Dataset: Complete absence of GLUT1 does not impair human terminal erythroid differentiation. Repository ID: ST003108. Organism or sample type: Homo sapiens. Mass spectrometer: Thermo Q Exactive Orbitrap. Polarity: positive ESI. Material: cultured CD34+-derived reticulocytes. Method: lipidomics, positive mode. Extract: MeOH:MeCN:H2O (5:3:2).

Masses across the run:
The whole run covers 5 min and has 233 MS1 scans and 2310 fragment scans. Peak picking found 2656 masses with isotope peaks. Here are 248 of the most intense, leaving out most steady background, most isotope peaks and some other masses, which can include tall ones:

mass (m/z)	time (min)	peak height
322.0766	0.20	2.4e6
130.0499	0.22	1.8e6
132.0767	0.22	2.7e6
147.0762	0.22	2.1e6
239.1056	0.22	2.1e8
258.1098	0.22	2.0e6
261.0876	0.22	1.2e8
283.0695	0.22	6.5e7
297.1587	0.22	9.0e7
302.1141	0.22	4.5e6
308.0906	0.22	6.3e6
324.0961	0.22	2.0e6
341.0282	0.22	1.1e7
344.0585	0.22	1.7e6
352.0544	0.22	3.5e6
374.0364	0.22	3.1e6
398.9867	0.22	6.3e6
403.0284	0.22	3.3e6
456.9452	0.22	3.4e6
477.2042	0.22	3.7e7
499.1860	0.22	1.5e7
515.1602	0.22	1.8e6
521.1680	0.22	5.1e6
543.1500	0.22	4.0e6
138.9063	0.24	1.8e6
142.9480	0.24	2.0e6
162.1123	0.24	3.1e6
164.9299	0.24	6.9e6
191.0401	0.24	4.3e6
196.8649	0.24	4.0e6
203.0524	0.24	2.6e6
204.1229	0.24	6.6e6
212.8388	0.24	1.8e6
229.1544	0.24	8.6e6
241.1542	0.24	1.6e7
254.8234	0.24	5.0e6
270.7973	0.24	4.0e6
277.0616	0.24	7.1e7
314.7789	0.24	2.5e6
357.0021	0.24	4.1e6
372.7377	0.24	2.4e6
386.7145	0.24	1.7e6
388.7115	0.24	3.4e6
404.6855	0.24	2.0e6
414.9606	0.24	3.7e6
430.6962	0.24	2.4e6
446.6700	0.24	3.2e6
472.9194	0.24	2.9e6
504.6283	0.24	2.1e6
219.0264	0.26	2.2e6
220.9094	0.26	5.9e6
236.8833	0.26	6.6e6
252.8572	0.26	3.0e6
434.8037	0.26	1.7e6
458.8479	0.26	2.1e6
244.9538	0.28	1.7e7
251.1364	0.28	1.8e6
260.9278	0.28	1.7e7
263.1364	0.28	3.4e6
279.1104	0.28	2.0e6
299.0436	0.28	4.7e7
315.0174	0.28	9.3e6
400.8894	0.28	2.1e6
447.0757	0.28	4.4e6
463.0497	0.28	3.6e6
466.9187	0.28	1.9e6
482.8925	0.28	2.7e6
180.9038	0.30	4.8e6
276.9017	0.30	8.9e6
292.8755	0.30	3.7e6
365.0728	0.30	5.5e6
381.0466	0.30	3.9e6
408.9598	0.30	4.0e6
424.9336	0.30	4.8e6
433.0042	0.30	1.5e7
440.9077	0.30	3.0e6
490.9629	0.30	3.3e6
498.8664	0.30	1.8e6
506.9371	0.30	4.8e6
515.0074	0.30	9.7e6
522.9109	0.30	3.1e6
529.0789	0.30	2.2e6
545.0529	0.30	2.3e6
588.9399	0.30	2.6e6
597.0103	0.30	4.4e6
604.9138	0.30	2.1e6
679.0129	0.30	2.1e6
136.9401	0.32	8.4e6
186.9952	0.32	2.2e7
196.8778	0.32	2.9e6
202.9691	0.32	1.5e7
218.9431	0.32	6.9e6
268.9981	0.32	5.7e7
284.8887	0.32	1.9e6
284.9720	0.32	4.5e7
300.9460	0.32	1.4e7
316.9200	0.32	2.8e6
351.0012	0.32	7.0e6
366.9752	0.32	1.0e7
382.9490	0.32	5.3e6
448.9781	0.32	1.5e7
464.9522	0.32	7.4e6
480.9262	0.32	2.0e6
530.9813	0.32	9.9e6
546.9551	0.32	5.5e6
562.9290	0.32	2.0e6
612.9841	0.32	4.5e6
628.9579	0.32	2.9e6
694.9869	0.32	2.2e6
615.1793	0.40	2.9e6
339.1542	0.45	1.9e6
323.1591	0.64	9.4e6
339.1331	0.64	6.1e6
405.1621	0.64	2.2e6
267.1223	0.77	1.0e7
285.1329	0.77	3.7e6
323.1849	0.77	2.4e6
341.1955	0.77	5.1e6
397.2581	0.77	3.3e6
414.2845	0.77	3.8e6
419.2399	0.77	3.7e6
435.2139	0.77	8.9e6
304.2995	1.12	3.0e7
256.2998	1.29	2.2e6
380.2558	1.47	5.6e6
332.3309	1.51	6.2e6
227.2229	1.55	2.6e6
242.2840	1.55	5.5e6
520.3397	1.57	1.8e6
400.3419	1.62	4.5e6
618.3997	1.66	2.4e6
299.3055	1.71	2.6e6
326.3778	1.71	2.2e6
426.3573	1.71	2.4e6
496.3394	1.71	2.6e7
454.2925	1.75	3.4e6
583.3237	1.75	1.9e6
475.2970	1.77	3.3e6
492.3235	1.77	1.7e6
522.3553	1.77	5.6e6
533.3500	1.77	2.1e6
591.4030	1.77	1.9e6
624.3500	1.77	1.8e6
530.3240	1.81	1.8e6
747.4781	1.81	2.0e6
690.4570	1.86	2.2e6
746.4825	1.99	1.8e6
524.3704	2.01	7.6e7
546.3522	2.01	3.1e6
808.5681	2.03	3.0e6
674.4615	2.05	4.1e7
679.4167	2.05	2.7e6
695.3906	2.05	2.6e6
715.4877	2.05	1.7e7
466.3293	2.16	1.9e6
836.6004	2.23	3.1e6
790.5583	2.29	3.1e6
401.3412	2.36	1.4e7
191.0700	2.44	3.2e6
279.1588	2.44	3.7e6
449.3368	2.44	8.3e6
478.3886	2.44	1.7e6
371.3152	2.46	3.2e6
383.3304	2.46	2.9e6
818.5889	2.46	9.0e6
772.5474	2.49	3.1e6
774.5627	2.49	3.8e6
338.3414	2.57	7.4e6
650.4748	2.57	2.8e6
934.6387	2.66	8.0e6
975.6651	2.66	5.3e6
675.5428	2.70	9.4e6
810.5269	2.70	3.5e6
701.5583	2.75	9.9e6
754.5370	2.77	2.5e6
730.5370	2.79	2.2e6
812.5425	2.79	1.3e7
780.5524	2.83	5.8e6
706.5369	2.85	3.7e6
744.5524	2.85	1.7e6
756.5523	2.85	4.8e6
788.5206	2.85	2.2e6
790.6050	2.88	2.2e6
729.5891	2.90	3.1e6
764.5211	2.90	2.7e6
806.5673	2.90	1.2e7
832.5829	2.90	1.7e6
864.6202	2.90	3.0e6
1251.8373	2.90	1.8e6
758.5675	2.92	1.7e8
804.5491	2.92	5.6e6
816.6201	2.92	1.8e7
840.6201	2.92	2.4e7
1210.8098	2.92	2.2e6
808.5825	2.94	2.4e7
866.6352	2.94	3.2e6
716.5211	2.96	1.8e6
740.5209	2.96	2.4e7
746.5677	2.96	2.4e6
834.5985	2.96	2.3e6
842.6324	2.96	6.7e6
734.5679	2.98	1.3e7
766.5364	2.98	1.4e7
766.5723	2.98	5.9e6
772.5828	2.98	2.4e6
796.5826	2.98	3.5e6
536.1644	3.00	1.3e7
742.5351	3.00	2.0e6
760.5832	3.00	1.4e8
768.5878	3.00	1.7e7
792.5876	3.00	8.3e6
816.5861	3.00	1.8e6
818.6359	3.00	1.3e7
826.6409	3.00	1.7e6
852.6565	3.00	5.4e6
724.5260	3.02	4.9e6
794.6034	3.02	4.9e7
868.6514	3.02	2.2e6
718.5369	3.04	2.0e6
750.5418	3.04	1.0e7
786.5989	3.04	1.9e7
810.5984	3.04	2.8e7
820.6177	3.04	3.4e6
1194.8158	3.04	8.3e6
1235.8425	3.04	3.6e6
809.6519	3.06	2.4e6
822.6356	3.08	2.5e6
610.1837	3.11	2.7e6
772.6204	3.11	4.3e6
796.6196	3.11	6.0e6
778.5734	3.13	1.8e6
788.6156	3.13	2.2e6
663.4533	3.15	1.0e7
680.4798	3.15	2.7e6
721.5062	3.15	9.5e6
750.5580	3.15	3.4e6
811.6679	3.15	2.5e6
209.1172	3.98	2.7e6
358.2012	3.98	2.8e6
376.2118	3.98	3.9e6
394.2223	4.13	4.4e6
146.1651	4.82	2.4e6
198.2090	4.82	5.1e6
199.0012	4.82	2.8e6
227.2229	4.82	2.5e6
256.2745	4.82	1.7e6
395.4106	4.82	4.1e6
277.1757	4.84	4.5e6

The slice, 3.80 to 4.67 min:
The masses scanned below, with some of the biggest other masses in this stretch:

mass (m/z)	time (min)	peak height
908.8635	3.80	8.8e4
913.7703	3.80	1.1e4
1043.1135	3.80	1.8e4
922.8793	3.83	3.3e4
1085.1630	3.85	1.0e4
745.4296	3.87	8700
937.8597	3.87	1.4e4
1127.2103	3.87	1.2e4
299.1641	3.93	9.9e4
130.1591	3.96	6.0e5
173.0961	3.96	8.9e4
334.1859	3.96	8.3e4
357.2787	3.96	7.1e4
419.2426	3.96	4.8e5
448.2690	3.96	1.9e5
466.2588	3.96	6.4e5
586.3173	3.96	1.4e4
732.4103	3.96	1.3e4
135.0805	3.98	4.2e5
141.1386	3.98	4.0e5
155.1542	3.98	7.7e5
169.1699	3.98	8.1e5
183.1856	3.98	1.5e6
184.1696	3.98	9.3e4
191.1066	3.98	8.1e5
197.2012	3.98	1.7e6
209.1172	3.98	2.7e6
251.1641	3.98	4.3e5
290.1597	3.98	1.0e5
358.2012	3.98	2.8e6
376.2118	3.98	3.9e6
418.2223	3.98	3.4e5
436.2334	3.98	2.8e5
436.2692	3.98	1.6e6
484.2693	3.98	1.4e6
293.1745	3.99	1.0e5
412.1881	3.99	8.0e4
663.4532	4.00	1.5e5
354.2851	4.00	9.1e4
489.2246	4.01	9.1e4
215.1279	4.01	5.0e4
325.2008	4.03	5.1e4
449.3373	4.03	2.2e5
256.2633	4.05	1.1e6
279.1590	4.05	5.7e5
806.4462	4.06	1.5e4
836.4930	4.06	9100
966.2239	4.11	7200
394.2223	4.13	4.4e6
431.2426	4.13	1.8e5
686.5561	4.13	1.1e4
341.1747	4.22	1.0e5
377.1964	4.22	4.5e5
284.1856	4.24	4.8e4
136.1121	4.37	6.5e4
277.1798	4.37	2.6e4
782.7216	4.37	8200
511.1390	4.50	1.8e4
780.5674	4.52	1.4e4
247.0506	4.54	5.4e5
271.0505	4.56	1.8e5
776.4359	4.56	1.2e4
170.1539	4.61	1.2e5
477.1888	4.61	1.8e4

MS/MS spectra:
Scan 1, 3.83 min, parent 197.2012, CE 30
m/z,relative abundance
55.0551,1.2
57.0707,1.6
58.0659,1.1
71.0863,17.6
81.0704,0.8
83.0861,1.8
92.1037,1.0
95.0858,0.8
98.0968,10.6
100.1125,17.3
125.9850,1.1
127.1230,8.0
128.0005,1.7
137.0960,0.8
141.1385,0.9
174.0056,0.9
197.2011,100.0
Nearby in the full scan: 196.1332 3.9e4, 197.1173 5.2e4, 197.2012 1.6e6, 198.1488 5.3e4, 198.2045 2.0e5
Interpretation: Ion formula C12H25N2+; adduct and structure open.
Peaks:
197.2011: C12H25N2+ precursor
141.1385: C8H17N2+ (loss of C4H8)
127.1230: C7H15N2+ (loss of C5H10)
100.1125: C6H14N+ (loss of C6H11N)
98.0968: C6H12N+ (loss of C6H13N)
95.0858: C7H11+
83.0861: C6H11+
81.0704: C6H9+
71.0863: C5H11+
58.0659: C3H8N+
57.0707: C4H9+
55.0551: C4H7+

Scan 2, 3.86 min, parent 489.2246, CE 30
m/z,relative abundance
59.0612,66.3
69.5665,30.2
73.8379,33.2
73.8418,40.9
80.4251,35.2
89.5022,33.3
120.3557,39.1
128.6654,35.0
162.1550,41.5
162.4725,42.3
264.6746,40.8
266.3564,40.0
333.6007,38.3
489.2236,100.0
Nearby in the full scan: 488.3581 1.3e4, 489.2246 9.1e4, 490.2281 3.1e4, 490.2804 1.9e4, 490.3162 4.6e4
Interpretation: Ion formula C28H34NaO6+; adduct and structure open. Another ion of the same compound would help confirm this. Much of the strong signal is not assigned to this ion.

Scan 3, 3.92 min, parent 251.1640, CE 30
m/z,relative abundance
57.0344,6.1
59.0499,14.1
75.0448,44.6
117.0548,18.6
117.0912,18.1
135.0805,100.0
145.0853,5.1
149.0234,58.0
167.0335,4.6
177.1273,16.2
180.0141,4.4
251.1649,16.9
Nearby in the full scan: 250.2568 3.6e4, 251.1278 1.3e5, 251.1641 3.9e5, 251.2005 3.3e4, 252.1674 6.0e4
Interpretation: Ion formula C15H23O3+; adduct and structure open. May be an in-source fragment.
Peaks:
251.1649: C15H23O3+ precursor
177.1273: C12H17O+ (loss of C3H6O2)
135.0805: C9H11O+
117.0912: C6H13O2+
117.0548: C5H9O3+
75.0448: C3H7O2+
59.0499: C3H7O+
57.0344: C3H5O+

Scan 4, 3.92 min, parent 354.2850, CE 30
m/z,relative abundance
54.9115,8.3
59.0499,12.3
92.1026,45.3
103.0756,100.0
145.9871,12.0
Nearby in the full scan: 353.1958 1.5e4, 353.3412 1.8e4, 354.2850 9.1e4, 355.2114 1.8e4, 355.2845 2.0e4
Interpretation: Best ion formula, uncertain: C17H40NO6+. A better scan would help confirm this.
Peaks:
103.0756: C5H11O2+
59.0499: C3H7O+

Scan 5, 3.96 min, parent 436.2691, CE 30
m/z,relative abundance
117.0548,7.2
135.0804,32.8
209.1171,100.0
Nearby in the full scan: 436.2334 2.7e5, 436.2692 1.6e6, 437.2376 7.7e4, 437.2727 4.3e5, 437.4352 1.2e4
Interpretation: [M+NH4]+ of C24H34O6, probably CC(C)OCC(O)COc1ccc(C(C)(C)c2ccc(OCC(O)CO)cc2)cc1. Likely class: Benzene and substituted derivatives.
Peaks:
209.1171: C12H17O3+
135.0804: C9H11O+
117.0548: C5H9O3+
Possible structures for C24H34O6 [M+NH4]+ (probability):
CC(C)OCC(O)COc1ccc(C(C)(C)c2ccc(OCC(O)CO)cc2)cc1: 0.78
something else: 0.22

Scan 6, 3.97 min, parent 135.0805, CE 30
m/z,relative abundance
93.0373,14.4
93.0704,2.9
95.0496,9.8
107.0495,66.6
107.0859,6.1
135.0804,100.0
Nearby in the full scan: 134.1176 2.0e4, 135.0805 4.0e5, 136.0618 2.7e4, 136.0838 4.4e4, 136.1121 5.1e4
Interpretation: Elutes with scan 5, which has this ion among its fragments, so it may be a piece broken off in the ion source. Going by this scan only: Ion formula C9H11O+; adduct and structure open. Likely class: Phenol ethers.
Peaks:
135.0804: C9H11O+ precursor
107.0859: C8H11+ (loss of CO)
107.0495: C7H7O+ (loss of C2H4)
95.0496: C6H7O+ (loss of C3H4)
93.0704: C7H9+ (loss of C2H2O)

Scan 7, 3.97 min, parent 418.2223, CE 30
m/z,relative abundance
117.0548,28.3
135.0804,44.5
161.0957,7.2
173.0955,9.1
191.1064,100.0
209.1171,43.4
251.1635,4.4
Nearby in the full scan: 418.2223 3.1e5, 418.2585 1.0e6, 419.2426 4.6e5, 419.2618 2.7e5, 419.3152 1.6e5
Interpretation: Ion C23H32NO6+, likely [M+NH4]+ of C23H28O6; structure open. Likely class: Benzene and substituted derivatives.
Peaks:
209.1171: C12H17O3+
191.1064: C12H15O2+
161.0957: C11H13O+
135.0804: C9H11O+
117.0548: C5H9O3+
Possible structures for C23H28O6 [M+NH4]+ (probability):
CC(=O)OCC(O)COc1ccc(C(C)(C)c2ccc(OCC3CO3)cc2)cc1: 0.48
CC(=O)OC(CO)COc1ccc(C(C)(C)c2ccc(OCC3CO3)cc2)cc1 (in silico): 0.05
something else: 0.47

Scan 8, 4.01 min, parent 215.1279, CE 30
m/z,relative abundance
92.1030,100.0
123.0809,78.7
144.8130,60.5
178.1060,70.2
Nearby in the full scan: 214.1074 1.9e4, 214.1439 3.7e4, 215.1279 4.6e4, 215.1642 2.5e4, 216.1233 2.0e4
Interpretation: Best ion formula, uncertain: C11H19O4+. A better scan would help confirm this. Much of the strong signal is not assigned to this ion. The spectrum may be mixed.

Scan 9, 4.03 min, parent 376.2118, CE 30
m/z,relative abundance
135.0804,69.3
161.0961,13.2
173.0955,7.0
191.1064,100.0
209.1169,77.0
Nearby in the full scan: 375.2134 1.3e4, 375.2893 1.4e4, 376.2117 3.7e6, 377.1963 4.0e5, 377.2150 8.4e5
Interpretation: [M+NH4]+ of C21H26O5, probably Bisphenol A (2,3-dihydroxypropyl) glycidyl ether, CC(C)(c1ccc(OCC(O)CO)cc1)c1ccc(OCC2CO2)cc1. Likely class: Benzene and substituted derivatives.
Peaks:
209.1169: C12H17O3+
191.1064: C12H15O2+
161.0961: C11H13O+
135.0804: C9H11O+
Possible structures for C21H26O5 [M+NH4]+ (probability):
Bisphenol A (2,3-dihydroxypropyl) glycidyl ether, CC(C)(c1ccc(OCC(O)CO)cc1)c1ccc(OCC2CO2)cc1: 0.88
something else: 0.12

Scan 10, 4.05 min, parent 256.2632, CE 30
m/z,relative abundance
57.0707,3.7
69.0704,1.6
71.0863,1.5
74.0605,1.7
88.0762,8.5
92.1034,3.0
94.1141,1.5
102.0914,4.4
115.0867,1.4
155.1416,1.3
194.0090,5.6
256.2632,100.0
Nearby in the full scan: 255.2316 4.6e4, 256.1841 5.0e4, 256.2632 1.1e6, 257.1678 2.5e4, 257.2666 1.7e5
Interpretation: Ion formula C16H34NO+; adduct and structure open. Likely class: Fatty Acyls. May be an in-source fragment.
Peaks:
256.2632: C16H34NO+ precursor
102.0914: C5H12NO+
88.0762: C4H10NO+
74.0605: C3H8NO+
71.0863: C5H11+
69.0704: C5H9+
57.0707: C4H9+

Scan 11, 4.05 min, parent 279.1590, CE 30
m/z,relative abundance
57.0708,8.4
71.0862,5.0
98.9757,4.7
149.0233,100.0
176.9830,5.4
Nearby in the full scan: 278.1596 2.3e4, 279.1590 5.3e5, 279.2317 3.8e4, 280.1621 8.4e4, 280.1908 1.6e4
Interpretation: [M+H]+ of C16H22O4; best candidate, uncertain: MEHP, CCCCC(CC)COC(=O)c1ccccc1C(=O)O. Likely class: Benzene and substituted derivatives.
Peaks:
149.0233: C8H5O3+
71.0862: C5H11+
57.0708: C4H9+
Possible structures for C16H22O4 [M+H]+ (probability):
MEHP, CCCCC(CC)COC(=O)c1ccccc1C(=O)O: 0.55
Dibutyl phthalate, CCCCOC(=O)c1ccccc1C(=O)OCCCC: 0.08
Octyl hydrogen phthalate, CCCCCCCCOC(=O)c1ccccc1C(=O)O: 0.06
Diisobutyl phthalate, CC(C)COC(=O)c1ccccc1C(=O)OCC(C)C: 0.04
something else: 0.27

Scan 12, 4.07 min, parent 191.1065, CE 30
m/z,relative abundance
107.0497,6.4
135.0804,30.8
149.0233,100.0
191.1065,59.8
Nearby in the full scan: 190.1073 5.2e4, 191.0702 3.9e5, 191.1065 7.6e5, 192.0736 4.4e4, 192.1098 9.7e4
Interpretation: Comes out with scan 9, which has this ion among its fragments, so it may be a piece formed before the scan. From this scan alone: Ion formula C12H15O2+; adduct and structure open. Another ion of the same compound would help confirm this. Much of the strong signal is not assigned to this ion.

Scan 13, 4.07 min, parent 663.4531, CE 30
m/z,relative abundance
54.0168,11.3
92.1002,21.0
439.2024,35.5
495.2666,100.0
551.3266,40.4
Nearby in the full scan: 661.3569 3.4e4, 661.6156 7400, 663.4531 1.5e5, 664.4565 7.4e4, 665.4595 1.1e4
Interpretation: [M+H]+ of C42H63O4P; best candidate, uncertain: Tris(2,4-di-tert-butylphenyl)phosphate, CC(C)(C)c1ccc(OP(=O)(Oc2ccc(C(C)(C)C)cc2C(C)(C)C)Oc2ccc(C(C)(C)C)cc2C(C)(C)C)c(C(C)(C)C)c1.

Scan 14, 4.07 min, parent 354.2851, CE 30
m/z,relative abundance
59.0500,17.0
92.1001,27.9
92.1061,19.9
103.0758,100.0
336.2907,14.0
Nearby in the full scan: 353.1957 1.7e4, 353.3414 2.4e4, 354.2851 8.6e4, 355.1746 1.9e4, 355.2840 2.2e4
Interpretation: Best ion formula, uncertain: C17H40NO6+. Likely class: Organooxygen compounds.
Peaks:
103.0758: C5H11O2+
59.0500: C3H7O+
Possible structures for C17H36O6 [M+NH4]+ (probability):
CCCCCCOCCOCCOCCOCCOCCOC: 0.13
1,7-bis[2-(2-methoxyethoxy)ethoxy]heptane, COCCOCCOCCCCCCCOCCOCCOC: 0.03
something else: 0.84

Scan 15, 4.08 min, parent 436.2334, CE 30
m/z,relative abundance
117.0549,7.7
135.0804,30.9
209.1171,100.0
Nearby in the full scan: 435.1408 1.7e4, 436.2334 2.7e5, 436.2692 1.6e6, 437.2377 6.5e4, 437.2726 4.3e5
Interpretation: Ion C23H34NO7+, likely [M+NH4]+ of C23H30O7; structure open. Likely class: Benzene and substituted derivatives.
Peaks:
209.1171: C12H17O3+
135.0804: C9H11O+
117.0549: C5H9O3+
Possible structures for C23H30O7 [M+NH4]+ (probability):
CC(=O)OCC(O)COc1ccc(C(C)(C)c2ccc(OCC(O)CO)cc2)cc1 (in silico): 0.20
CC(=O)OC(CO)COc1ccc(C(C)(C)c2ccc(OCC(O)CO)cc2)cc1 (in silico): 0.04
something else: 0.76

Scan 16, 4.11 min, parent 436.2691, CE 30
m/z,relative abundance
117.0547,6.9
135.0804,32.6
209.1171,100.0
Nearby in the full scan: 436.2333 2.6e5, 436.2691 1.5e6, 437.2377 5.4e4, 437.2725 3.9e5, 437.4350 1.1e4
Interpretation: [M+NH4]+ of C24H34O6, probably CC(C)OCC(O)COc1ccc(C(C)(C)c2ccc(OCC(O)CO)cc2)cc1. Likely class: Benzene and substituted derivatives.
Peaks:
209.1171: C12H17O3+
135.0804: C9H11O+
117.0547: C5H9O3+
Possible structures for C24H34O6 [M+NH4]+ (probability):
CC(C)OCC(O)COc1ccc(C(C)(C)c2ccc(OCC(O)CO)cc2)cc1: 0.78
something else: 0.22

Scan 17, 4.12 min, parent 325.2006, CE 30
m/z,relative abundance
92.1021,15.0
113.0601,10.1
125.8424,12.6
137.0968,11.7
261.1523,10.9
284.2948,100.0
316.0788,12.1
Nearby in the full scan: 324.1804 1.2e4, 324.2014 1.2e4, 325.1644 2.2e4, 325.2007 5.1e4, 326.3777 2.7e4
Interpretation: No confident match or formula. The spectrum may be mixed.

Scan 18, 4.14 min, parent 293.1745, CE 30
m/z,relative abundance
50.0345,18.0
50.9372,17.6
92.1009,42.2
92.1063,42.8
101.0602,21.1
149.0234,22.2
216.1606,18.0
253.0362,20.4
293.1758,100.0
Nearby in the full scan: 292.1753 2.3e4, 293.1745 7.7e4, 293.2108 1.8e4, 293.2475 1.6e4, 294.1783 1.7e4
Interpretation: Best ion formula, uncertain: C17H25O4+. A better scan would help confirm this. Much of the strong signal is not assigned to this ion.

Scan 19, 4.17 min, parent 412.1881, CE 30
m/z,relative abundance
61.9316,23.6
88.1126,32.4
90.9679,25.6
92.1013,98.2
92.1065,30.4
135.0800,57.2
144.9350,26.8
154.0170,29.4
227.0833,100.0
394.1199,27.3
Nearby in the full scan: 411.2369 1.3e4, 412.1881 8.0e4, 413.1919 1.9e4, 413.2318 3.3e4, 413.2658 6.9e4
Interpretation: Ion formula C21H31ClNO5+; adduct and structure open. A better scan would help confirm this. Much of the strong signal is not assigned to this ion.

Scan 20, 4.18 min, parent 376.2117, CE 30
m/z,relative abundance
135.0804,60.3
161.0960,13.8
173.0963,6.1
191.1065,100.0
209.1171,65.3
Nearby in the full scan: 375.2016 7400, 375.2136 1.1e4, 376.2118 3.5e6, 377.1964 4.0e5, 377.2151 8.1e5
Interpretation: [M+NH4]+ of C21H26O5, probably Bisphenol A (2,3-dihydroxypropyl) glycidyl ether, CC(C)(c1ccc(OCC(O)CO)cc1)c1ccc(OCC2CO2)cc1. Likely class: Benzene and substituted derivatives.
Peaks:
209.1171: C12H17O3+
191.1065: C12H15O2+
173.0963: C12H13O+
161.0960: C11H13O+
135.0804: C9H11O+
Possible structures for C21H26O5 [M+NH4]+ (probability):
Bisphenol A (2,3-dihydroxypropyl) glycidyl ether, CC(C)(c1ccc(OCC(O)CO)cc1)c1ccc(OCC2CO2)cc1: 0.88
something else: 0.12

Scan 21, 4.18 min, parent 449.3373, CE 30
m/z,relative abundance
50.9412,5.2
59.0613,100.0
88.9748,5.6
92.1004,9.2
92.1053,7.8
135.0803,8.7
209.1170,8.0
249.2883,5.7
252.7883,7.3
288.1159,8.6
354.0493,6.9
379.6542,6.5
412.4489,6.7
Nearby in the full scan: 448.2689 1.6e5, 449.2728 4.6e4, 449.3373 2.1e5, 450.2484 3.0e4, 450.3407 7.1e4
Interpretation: Best ion formula, uncertain: C26H45N2O4+.
Peaks:
209.1170: C12H17O3+
135.0803: C9H11O+
59.0613: C2H7N2+

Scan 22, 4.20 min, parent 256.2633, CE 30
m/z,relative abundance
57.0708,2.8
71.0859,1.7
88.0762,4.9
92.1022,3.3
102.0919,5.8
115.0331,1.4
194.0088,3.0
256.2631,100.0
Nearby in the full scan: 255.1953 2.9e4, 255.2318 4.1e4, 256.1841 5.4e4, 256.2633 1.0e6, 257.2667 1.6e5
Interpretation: Ion formula C16H34NO+; adduct and structure open. May be an in-source fragment.
Peaks:
256.2631: C16H34NO+ precursor
102.0919: C5H12NO+
88.0762: C4H10NO+
71.0859: C5H11+
57.0708: C4H9+

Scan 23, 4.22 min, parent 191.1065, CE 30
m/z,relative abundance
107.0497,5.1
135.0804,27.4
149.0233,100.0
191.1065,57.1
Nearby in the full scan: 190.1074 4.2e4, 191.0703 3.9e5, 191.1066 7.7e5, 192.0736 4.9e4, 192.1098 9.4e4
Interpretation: Comes out with scan 9, whose fragments include this mass, so it may be a piece broken off in the ion source. Going by this scan only: Ion formula C12H15O2+; adduct and structure open. Another ion of the same compound would help confirm this. Much of the strong signal is not assigned to this ion.

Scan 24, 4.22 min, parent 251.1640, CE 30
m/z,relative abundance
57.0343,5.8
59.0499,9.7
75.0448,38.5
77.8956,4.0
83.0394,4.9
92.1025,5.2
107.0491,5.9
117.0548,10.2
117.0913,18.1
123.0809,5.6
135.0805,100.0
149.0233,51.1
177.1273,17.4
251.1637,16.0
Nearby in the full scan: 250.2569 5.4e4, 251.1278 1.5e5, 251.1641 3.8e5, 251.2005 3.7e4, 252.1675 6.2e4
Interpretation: Ion formula C15H23O3+; adduct and structure open. May be an in-source fragment.
Peaks:
251.1637: C15H23O3+ precursor
177.1273: C12H17O+ (loss of C3H6O2)
135.0805: C9H11O+
123.0809: C8H11O+
117.0913: C6H13O2+
117.0548: C5H9O3+
107.0491: C7H7O+
75.0448: C3H7O2+
59.0499: C3H7O+
57.0343: C3H5O+

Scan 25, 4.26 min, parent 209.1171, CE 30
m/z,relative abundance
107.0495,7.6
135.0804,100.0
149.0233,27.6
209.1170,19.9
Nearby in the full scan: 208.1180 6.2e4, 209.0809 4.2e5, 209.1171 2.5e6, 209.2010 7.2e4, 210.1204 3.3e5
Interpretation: This mass peaks at the same time as that of scan 5, which has this ion among its fragments, so it may be a piece broken off in the ion source. Without that clue: Ion formula C12H17O3+; adduct and structure open. May be an in-source fragment.
Peaks:
209.1170: C12H17O3+ precursor
135.0804: C9H11O+ (loss of C3H6O2)
107.0495: C7H7O+

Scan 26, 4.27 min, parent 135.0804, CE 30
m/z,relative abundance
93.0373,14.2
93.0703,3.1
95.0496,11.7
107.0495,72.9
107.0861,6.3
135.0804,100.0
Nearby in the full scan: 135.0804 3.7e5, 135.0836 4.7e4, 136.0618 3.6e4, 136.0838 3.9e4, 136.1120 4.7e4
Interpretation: This mass peaks at the same time as that of scan 5, which has this ion among its fragments, so it may be a piece broken off in the ion source. From this scan alone: Ion formula C9H11O+; adduct and structure open. Likely class: Phenol ethers.
Peaks:
135.0804: C9H11O+ precursor
107.0861: C8H11+ (loss of CO)
107.0495: C7H7O+ (loss of C2H4)
95.0496: C6H7O+ (loss of C3H4)
93.0703: C7H9+ (loss of C2H2O)

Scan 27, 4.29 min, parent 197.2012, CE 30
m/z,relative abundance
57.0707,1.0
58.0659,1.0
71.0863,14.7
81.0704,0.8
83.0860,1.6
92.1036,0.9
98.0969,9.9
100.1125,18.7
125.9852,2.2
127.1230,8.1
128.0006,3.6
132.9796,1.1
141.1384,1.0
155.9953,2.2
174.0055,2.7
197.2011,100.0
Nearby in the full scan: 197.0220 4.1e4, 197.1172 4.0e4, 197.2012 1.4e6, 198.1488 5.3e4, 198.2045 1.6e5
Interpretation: Ion formula C12H25N2+; adduct and structure open.
Peaks:
197.2011: C12H25N2+ precursor
141.1384: C8H17N2+ (loss of C4H8)
127.1230: C7H15N2+ (loss of C5H10)
100.1125: C6H14N+ (loss of C6H11N)
98.0969: C6H12N+ (loss of C6H13N)
83.0860: C6H11+
81.0704: C6H9+
71.0863: C5H11+
58.0659: C3H8N+
57.0707: C4H9+

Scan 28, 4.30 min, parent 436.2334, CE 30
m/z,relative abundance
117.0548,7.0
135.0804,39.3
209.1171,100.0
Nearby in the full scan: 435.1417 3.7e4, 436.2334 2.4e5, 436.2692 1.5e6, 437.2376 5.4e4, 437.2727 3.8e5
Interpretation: Ion C23H34NO7+, likely [M+NH4]+ of C23H30O7; structure open. Likely class: Benzene and substituted derivatives.
Peaks:
209.1171: C12H17O3+
135.0804: C9H11O+
117.0548: C5H9O3+
Possible structures for C23H30O7 [M+NH4]+ (probability):
CC(=O)OCC(O)COc1ccc(C(C)(C)c2ccc(OCC(O)CO)cc2)cc1 (in silico): 0.20
CC(=O)OC(CO)COc1ccc(C(C)(C)c2ccc(OCC(O)CO)cc2)cc1 (in silico): 0.04
something else: 0.76

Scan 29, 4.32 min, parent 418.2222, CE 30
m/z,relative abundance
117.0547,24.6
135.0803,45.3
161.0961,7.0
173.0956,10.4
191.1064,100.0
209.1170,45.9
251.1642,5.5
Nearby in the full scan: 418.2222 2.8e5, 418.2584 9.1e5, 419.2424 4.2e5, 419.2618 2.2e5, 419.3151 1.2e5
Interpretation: Ion C23H32NO6+, likely [M+NH4]+ of C23H28O6; structure open. Likely class: Benzene and substituted derivatives.
Peaks:
251.1642: C15H23O3+
209.1170: C12H17O3+
191.1064: C12H15O2+
173.0956: C12H13O+
161.0961: C11H13O+
135.0803: C9H11O+
117.0547: C5H9O3+
Possible structures for C23H28O6 [M+NH4]+ (probability):
CC(=O)OCC(O)COc1ccc(C(C)(C)c2ccc(OCC3CO3)cc2)cc1: 0.48
CC(=O)OC(CO)COc1ccc(C(C)(C)c2ccc(OCC3CO3)cc2)cc1 (in silico): 0.05
something else: 0.47

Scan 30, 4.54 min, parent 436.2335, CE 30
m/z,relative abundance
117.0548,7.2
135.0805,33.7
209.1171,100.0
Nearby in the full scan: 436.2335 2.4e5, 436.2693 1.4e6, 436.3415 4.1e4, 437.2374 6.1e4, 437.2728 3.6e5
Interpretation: Ion C23H34NO7+, likely [M+NH4]+ of C23H30O7; structure open. Likely class: Benzene and substituted derivatives.
Peaks:
209.1171: C12H17O3+
135.0805: C9H11O+
117.0548: C5H9O3+
Possible structures for C23H30O7 [M+NH4]+ (probability):
CC(=O)OCC(O)COc1ccc(C(C)(C)c2ccc(OCC(O)CO)cc2)cc1 (in silico): 0.20
CC(=O)OC(CO)COc1ccc(C(C)(C)c2ccc(OCC(O)CO)cc2)cc1 (in silico): 0.04
something else: 0.76

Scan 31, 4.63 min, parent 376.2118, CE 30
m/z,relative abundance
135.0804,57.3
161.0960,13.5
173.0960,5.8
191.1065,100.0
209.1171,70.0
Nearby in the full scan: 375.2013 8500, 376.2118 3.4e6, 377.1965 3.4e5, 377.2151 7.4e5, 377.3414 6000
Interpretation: [M+NH4]+ of C21H26O5, probably Bisphenol A (2,3-dihydroxypropyl) glycidyl ether, CC(C)(c1ccc(OCC(O)CO)cc1)c1ccc(OCC2CO2)cc1. Likely class: Benzene and substituted derivatives.
Peaks:
209.1171: C12H17O3+
191.1065: C12H15O2+
173.0960: C12H13O+
161.0960: C11H13O+
135.0804: C9H11O+
Possible structures for C21H26O5 [M+NH4]+ (probability):
Bisphenol A (2,3-dihydroxypropyl) glycidyl ether, CC(C)(c1ccc(OCC(O)CO)cc1)c1ccc(OCC2CO2)cc1: 0.88
something else: 0.12

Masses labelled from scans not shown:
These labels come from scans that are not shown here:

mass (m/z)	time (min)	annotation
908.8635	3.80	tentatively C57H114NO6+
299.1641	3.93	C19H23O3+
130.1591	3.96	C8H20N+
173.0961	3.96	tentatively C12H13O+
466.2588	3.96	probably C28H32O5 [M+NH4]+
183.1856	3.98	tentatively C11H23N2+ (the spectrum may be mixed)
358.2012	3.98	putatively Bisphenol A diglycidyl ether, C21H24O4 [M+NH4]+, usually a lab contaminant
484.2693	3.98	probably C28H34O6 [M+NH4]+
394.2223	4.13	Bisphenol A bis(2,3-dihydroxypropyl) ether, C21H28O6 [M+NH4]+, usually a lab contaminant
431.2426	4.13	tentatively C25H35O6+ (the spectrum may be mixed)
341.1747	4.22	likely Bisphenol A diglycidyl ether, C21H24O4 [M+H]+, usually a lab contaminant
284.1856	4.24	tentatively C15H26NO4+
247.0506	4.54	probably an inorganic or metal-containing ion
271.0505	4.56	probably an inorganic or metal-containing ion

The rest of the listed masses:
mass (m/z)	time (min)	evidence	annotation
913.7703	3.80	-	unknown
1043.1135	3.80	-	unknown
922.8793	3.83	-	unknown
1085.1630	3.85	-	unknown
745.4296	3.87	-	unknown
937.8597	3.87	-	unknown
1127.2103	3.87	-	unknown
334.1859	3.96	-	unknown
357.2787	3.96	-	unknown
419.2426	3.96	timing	probably [M+H]+ of the molecule that gives 436.2692 (C24H34O6), usually a lab contaminant
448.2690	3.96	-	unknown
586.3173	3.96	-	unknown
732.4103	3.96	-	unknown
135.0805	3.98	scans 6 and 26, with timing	C9H11O+, probably an in-source fragment of the molecule that gives 376.2118 (C21H26O5), usually a lab contaminant
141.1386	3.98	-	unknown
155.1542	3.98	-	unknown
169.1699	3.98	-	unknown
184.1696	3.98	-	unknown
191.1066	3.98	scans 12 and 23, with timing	C12H15O2+, probably an in-source fragment of the molecule that gives 376.2118 (C21H26O5), usually a lab contaminant
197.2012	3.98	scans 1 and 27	C12H25N2+
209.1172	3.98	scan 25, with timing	C12H17O3+, probably an in-source fragment of the molecule that gives 376.2118 (C21H26O5), usually a lab contaminant
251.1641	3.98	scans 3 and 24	C15H23O3+
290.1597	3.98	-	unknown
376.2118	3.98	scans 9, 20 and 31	likely Bisphenol A (2,3-dihydroxypropyl) glycidyl ether, C21H26O5 [M+NH4]+, usually a lab contaminant
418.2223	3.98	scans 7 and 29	probably C23H28O6 [M+NH4]+
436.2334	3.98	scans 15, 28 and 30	probably C23H30O7 [M+NH4]+
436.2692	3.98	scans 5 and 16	likely CC(C)OCC(O)COc1ccc(C(C)(C)c2ccc(OCC(O)CO)cc2)cc1, C24H34O6 [M+NH4]+, usually a lab contaminant
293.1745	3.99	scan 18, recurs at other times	tentatively C17H25O4+ (the spectrum may be mixed) (perhaps background, or a peak's tail)
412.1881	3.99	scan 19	probably C21H31ClNO5+ (the spectrum may be mixed)
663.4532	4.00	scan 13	tentatively Tris(2,4-di-tert-butylphenyl)phosphate, C42H63O4P [M+H]+, usually a lab contaminant
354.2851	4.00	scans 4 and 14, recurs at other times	tentatively C17H40NO6+ (perhaps background, or a peak's tail)
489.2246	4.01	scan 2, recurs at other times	probably C28H34NaO6+ (the spectrum may be mixed) (perhaps background, or a peak's tail)
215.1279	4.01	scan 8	tentatively C11H19O4+ (the spectrum may be mixed)
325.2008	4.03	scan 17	unknown
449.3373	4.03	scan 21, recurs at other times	tentatively C26H45N2O4+ (perhaps background, or a peak's tail)
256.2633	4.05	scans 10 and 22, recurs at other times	C16H34NO+ (perhaps background, or a peak's tail)
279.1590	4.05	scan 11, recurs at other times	tentatively MEHP, C16H22O4 [M+H]+, usually a lab contaminant (perhaps background, or a peak's tail)
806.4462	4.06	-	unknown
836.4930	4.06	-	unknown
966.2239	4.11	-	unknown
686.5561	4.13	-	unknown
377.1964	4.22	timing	probably [M+H]+ of the molecule that gives 394.2223 (Bisphenol A bis(2,3-dihydroxypropyl) ether), usually a lab contaminant
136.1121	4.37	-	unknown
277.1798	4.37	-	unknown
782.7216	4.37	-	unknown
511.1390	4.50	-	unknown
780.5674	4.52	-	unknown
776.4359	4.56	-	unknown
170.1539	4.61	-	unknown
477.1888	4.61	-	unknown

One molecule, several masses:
- At 3.98 min, 4 masses probably come from one molecule, likely Bisphenol A (2,3-dihydroxypropyl) glycidyl ether (C21H26O5), usually a lab contaminant: 376.2118 [M+NH4]+, 135.0805 fragment, 191.1066 fragment and 209.1172 fragment.
- At 3.98 min, 2 masses probably come from one molecule, likely CC(C)OCC(O)COc1ccc(C(C)(C)c2ccc(OCC(O)CO)cc2)cc1 (C24H34O6), usually a lab contaminant: 436.2692 [M+NH4]+ and 419.2426 [M+H]+.
- At 4.13 min, 2 masses probably come from one molecule, Bisphenol A bis(2,3-dihydroxypropyl) ether (C21H28O6), usually a lab contaminant: 394.2223 [M+NH4]+ and 377.1964 [M+H]+.